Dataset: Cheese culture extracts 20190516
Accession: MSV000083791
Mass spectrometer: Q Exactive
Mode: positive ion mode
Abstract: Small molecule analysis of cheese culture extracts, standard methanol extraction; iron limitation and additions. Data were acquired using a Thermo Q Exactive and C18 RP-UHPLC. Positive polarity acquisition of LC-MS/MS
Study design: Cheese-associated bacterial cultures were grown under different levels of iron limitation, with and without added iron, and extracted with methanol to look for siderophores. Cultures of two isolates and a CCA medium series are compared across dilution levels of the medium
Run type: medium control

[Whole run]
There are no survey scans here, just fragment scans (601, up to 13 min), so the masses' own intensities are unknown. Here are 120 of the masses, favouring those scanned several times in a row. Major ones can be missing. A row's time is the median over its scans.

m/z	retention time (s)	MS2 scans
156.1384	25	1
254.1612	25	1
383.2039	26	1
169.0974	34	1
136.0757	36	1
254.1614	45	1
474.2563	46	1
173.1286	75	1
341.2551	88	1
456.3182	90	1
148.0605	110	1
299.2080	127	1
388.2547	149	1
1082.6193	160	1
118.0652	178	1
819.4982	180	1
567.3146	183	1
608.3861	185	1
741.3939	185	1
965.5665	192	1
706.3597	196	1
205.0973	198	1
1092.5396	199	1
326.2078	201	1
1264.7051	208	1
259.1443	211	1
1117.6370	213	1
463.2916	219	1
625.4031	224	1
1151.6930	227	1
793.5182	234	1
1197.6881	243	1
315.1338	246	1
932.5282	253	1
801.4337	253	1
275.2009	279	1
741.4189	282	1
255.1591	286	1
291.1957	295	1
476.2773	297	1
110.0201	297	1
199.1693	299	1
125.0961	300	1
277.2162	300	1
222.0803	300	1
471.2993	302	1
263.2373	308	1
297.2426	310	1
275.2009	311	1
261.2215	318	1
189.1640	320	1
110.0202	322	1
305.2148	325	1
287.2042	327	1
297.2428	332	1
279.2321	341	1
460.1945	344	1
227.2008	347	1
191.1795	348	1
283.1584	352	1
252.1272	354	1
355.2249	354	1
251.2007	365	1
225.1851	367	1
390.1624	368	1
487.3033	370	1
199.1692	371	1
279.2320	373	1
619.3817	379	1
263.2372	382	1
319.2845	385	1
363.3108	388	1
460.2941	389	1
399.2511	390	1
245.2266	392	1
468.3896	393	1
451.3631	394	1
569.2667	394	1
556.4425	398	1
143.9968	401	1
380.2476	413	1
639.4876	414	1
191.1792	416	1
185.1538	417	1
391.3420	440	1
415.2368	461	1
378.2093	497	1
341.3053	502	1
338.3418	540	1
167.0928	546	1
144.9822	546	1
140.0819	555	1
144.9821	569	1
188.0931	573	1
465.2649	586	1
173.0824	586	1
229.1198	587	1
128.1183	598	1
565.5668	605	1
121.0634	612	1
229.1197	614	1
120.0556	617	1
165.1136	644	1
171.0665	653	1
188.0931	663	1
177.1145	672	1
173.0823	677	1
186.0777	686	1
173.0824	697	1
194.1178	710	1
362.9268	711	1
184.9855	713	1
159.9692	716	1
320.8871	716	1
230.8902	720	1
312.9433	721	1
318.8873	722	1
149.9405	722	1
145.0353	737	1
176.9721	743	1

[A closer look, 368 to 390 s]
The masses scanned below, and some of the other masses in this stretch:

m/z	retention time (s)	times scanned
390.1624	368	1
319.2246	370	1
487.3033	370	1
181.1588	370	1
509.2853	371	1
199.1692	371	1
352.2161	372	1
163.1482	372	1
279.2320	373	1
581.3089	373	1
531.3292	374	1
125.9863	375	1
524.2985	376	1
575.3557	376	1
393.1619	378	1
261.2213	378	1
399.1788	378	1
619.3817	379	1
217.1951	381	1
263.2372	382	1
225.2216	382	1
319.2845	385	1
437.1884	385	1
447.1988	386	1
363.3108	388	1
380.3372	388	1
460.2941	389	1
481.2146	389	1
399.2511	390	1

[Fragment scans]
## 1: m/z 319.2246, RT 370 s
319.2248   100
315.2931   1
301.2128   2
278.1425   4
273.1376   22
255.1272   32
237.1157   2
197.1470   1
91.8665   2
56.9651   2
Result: The ion is C18H32NaO3+. This ion alone may not settle the call.

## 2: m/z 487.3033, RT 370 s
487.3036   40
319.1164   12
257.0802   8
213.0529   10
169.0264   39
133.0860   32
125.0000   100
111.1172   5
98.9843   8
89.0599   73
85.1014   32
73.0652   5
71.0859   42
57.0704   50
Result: Tentatively CCCCCCCCCCCCOCCOCCOCCOCCOCCOP(=O)(O)O or a related isomer (C22H47O9P, [M+H]+). (p = 0.52). Class: Organic phosphoric acids and derivatives.
Annotated peaks:
57.0704 C4H9+
71.0859 C5H11+
73.0652 C4H9O+
85.1014 C6H13+
89.0599 C4H9O2+
98.9843 H4O4P+
111.1172 C8H15+
125.0000 C2H6O4P+
133.0860 C6H13O3+
169.0264 C4H10O5P+
213.0529 C6H14O6P+
319.1164 C10H24O9P+
487.3036 C22H48O9P+ (precursor)
Possible structures for C22H47O9P [M+H]+ (probability):
CCCCCCCCCCCCOCCOCCOCCOCCOCCOP(=O)(O)O 38%
none of these 62%

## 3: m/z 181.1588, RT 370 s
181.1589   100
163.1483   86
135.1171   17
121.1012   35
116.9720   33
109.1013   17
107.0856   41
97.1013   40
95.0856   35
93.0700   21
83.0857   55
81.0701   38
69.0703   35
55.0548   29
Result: The ion is C12H21O+. (p = 1.00).
Annotated peaks:
55.0548 C4H7+
69.0703 C5H9+
81.0701 C6H9+
83.0857 C6H11+ loss of C6H10O
93.0700 C7H9+ loss of C5H12O
95.0856 C7H11+ loss of C5H10O
97.1013 C7H13+ loss of C5H8O
107.0856 C8H11+ loss of C4H10O
109.1013 C8H13+ loss of C4H8O
121.1012 C9H13+ loss of C3H8O
135.1171 C10H15+ loss of C2H6O
163.1483 C12H19+ loss of H2O
181.1589 C12H21O+ (precursor)

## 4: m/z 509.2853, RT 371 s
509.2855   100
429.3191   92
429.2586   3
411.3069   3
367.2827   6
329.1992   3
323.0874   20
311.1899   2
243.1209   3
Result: Appears at about the same time as scan 2, and the two masses fit one molecule, C22H47O9P, as [M+H]+ there and [M+Na]+ here. Tentatively CCCCCCCCCCCCOCCOCCOCCOCCOCCOP(=O)(O)O or a related isomer (C22H47O9P, [M+Na]+). (p = 0.59).
Annotated peaks:
323.0874 C10H21NaO8P+
367.2827 C20H40NaO4+
429.3191 C22H46NaO6+ loss of HPO3
509.2855 C22H47NaO9P+ (precursor)

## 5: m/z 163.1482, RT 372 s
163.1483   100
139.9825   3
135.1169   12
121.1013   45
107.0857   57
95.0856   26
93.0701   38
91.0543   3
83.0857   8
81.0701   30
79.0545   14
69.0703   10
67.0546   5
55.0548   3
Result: The ion is C12H19+. Possibly formed in the source. (p = 0.99).
Annotated peaks:
55.0548 C4H7+
67.0546 C5H7+ loss of C7H12
69.0703 C5H9+ loss of C7H10
79.0545 C6H7+ loss of C6H12
81.0701 C6H9+ loss of C6H10
83.0857 C6H11+ loss of C6H8
91.0543 C7H7+ loss of C5H12
93.0701 C7H9+ loss of C5H10
95.0856 C7H11+ loss of C5H8
107.0857 C8H11+ loss of C4H8
121.1013 C9H13+ loss of C3H6
135.1169 C10H15+ loss of C2H4
163.1483 C12H19+ (precursor)

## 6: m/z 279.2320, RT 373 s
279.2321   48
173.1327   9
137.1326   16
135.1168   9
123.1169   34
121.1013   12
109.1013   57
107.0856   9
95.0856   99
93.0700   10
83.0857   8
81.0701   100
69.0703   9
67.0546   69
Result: The ion is C18H31O2+. (p = 1.00). Class: Fatty Acyls.
Annotated peaks:
67.0546 C5H7+
69.0703 C5H9+
81.0701 C6H9+
83.0857 C6H11+
93.0700 C7H9+
95.0856 C7H11+
107.0856 C8H11+
109.1013 C8H13+
121.1013 C9H13+
123.1169 C9H15+
135.1168 C10H15+
137.1326 C10H17+
279.2321 C18H31O2+ (precursor)

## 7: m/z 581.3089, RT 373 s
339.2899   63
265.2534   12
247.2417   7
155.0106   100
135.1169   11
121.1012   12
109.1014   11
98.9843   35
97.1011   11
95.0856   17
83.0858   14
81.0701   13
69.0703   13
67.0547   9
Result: Tentatively the lipid LPI 18:1 (C27H51O12P, [M+H-H2O]+). (p = 0.54).
Annotated peaks:
67.0547 C5H7+
69.0703 C5H9+
81.0701 C6H9+
83.0858 C6H11+
95.0856 C7H11+
97.1011 C7H13+
98.9843 H4O4P+
109.1014 C8H13+
121.1012 C9H13+
135.1169 C10H15+
155.0106 C3H8O5P+
247.2417 C18H31+
265.2534 C18H33O+
339.2899 C21H39O3+

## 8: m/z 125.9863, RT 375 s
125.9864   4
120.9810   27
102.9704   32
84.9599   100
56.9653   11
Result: Probably not a sample metabolite as such: calcium adduct ion, CaC3H4NO2+. (p = 0.65)

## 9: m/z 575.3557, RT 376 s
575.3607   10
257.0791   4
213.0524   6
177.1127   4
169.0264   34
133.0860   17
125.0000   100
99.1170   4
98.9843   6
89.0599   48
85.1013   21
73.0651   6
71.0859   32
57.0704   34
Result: Fragments with one fitting formula: 133.0860 C6H13O3+, 89.0599 C4H9O2+, 85.1013 C6H13+, 73.0651 C4H9O+, 71.0859 C5H11+, 57.0704 C4H9+. Possible markers: 133.0860 (polyethylene glycol unit), 89.0599 (polyethylene glycol unit). Candidate ion formulas, none certain: C31H52NaO8+ 0.31.

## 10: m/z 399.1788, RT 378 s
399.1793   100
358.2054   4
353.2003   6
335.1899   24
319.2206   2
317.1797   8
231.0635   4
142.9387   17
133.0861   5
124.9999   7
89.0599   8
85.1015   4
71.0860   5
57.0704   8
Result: Fragments with one fitting formula: 133.0861 C6H13O3+, 89.0599 C4H9O2+, 85.1015 C6H13+, 71.0860 C5H11+, 57.0704 C4H9+. Possible markers: 133.0861 (polyethylene glycol unit), 89.0599 (polyethylene glycol unit).

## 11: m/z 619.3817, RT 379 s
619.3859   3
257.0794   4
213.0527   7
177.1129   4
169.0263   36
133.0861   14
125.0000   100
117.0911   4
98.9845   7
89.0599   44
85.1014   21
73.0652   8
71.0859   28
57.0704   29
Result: The ion is C28H60O12P+. (p = 0.96). Class: Organic phosphoric acids and derivatives. This scan alone may not settle the call.
Annotated peaks:
57.0704 C4H9+
71.0859 C5H11+
73.0652 C4H9O+
85.1014 C6H13+
89.0599 C4H9O2+
98.9845 H4O4P+
117.0911 C6H13O2+
125.0000 C2H6O4P+
133.0861 C6H13O3+
169.0263 C4H10O5P+
213.0527 C6H14O6P+
257.0794 C8H18O7P+
619.3859 C28H60O12P+ (precursor)

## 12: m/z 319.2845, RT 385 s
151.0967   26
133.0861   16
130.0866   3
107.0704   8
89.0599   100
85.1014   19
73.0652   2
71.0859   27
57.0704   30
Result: Likely formula C18H38O4 ([M+H]+, ion C18H39O4+). (p = 0.99). Class: Organooxygen compounds.
Annotated peaks:
57.0704 C4H9+
71.0859 C5H11+
85.1014 C6H13+
107.0704 C4H11O3+
151.0967 C6H15O4+

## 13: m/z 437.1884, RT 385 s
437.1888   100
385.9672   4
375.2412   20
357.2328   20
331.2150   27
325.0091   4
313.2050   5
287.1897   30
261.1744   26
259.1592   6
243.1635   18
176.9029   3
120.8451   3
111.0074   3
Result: Neutral losses: SO3 to 357.2328. Fragments with one fitting formula: 111.0074 C5H3O3+.

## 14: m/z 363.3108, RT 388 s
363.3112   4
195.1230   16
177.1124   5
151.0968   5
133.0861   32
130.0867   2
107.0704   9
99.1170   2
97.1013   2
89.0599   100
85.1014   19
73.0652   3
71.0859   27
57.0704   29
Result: 3,6,9,12-Tetraoxatetracosan-1-ol, C20H42O5, [M+H]+, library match (level 2). SMILES C(O)COCCOCCOCCOCCCCCCCCCCCC Chain, branch and double-bond positions are not determined.
Annotated peaks:
57.0704 C4H9+
71.0859 C5H11+
73.0652 C4H9O+
85.1014 C6H13+
97.1013 C7H13+
99.1170 C7H15+
107.0704 C4H11O3+
151.0968 C6H15O4+
195.1230 C8H19O5+
363.3112 C20H43O5+ (precursor)

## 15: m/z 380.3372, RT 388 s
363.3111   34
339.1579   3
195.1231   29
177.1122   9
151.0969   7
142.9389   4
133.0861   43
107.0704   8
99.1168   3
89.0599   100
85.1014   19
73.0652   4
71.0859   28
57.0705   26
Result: Appears at about the same time as scan 14, and together they fit one molecule, C20H42O5, as [M+H]+ there and [M+NH4]+ here. [M+NH4]+ of C20H42O5; probably 3,6,9,12-Tetraoxatetracosan-1-ol, CCCCCCCCCCCCOCCOCCOCCOCCO or a near isomer. (p = 0.79). Class: Organooxygen compounds.
Annotated peaks:
57.0705 C4H9+
71.0859 C5H11+
85.1014 C6H13+
107.0704 C4H11O3+
151.0969 C6H15O4+
195.1231 C8H19O5+
363.3111 C20H43O5+ loss of NH3

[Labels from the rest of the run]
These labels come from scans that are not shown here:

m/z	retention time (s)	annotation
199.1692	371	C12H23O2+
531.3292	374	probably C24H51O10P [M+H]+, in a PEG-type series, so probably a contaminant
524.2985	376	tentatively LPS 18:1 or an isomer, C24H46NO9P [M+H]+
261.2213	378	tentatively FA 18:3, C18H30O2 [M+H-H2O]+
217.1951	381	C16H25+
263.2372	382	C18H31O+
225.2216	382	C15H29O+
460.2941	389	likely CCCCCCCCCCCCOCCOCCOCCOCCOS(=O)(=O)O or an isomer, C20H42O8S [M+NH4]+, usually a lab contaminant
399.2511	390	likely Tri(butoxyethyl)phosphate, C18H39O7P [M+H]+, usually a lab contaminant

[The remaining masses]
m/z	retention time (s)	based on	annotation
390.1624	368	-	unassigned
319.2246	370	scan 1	probably C18H32NaO3+
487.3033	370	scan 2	tentatively CCCCCCCCCCCCOCCOCCOCCOCCOCCOP(=O)(O)O or an isomer, C22H47O9P [M+H]+, usually a lab contaminant
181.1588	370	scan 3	C12H21O+
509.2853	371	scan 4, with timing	probably [M+Na]+ of the molecule that gives 487.3033 (tentatively CCCCCCCCCCCCOCCOCCOCCOCCOCCOP(=O)(O)O or an isomer), usually a lab contaminant
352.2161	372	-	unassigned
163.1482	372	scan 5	C12H19+
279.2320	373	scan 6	C18H31O2+
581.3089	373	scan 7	tentatively LPI 18:1, C27H51O12P [M+H-H2O]+
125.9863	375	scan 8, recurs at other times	probably a calcium adduct ion (perhaps background, or a peak's tail)
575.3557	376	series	probably an ethoxylated polymer, one of a series with steps of C2H4O
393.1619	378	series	probably an ethoxylated polymer, one of a series with steps of C2H4O
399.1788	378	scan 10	unassigned
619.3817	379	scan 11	probably C28H60O12P+, in a PEG-type series, so probably a contaminant
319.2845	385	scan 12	probably C18H38O4 [M+H]+, in a PEG-type series, so probably a contaminant
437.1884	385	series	probably an ethoxylated polymer, one of a series with steps of C2H4O
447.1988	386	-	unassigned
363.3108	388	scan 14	putatively 3,6,9,12-Tetraoxatetracosan-1-ol or an isomer, C20H42O5 [M+H]+, usually a lab contaminant
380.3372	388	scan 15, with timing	probably [M+NH4]+ of the molecule that gives 363.3108 (putatively 3,6,9,12-Tetraoxatetracosan-1-ol or an isomer), usually a lab contaminant
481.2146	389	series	probably an ethoxylated polymer, one of a series with steps of C2H4O

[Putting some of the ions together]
- At 370 s, 2 masses probably come from one molecule, tentatively CCCCCCCCCCCCOCCOCCOCCOCCOCCOP(=O)(O)O or an isomer (C22H47O9P), usually a lab contaminant: 487.3033 [M+H]+ and 509.2853 [M+Na]+.
- At 388 s, 2 masses probably come from one molecule, putatively 3,6,9,12-Tetraoxatetracosan-1-ol or an isomer (C20H42O5), usually a lab contaminant: 363.3108 [M+H]+ and 380.3372 [M+NH4]+.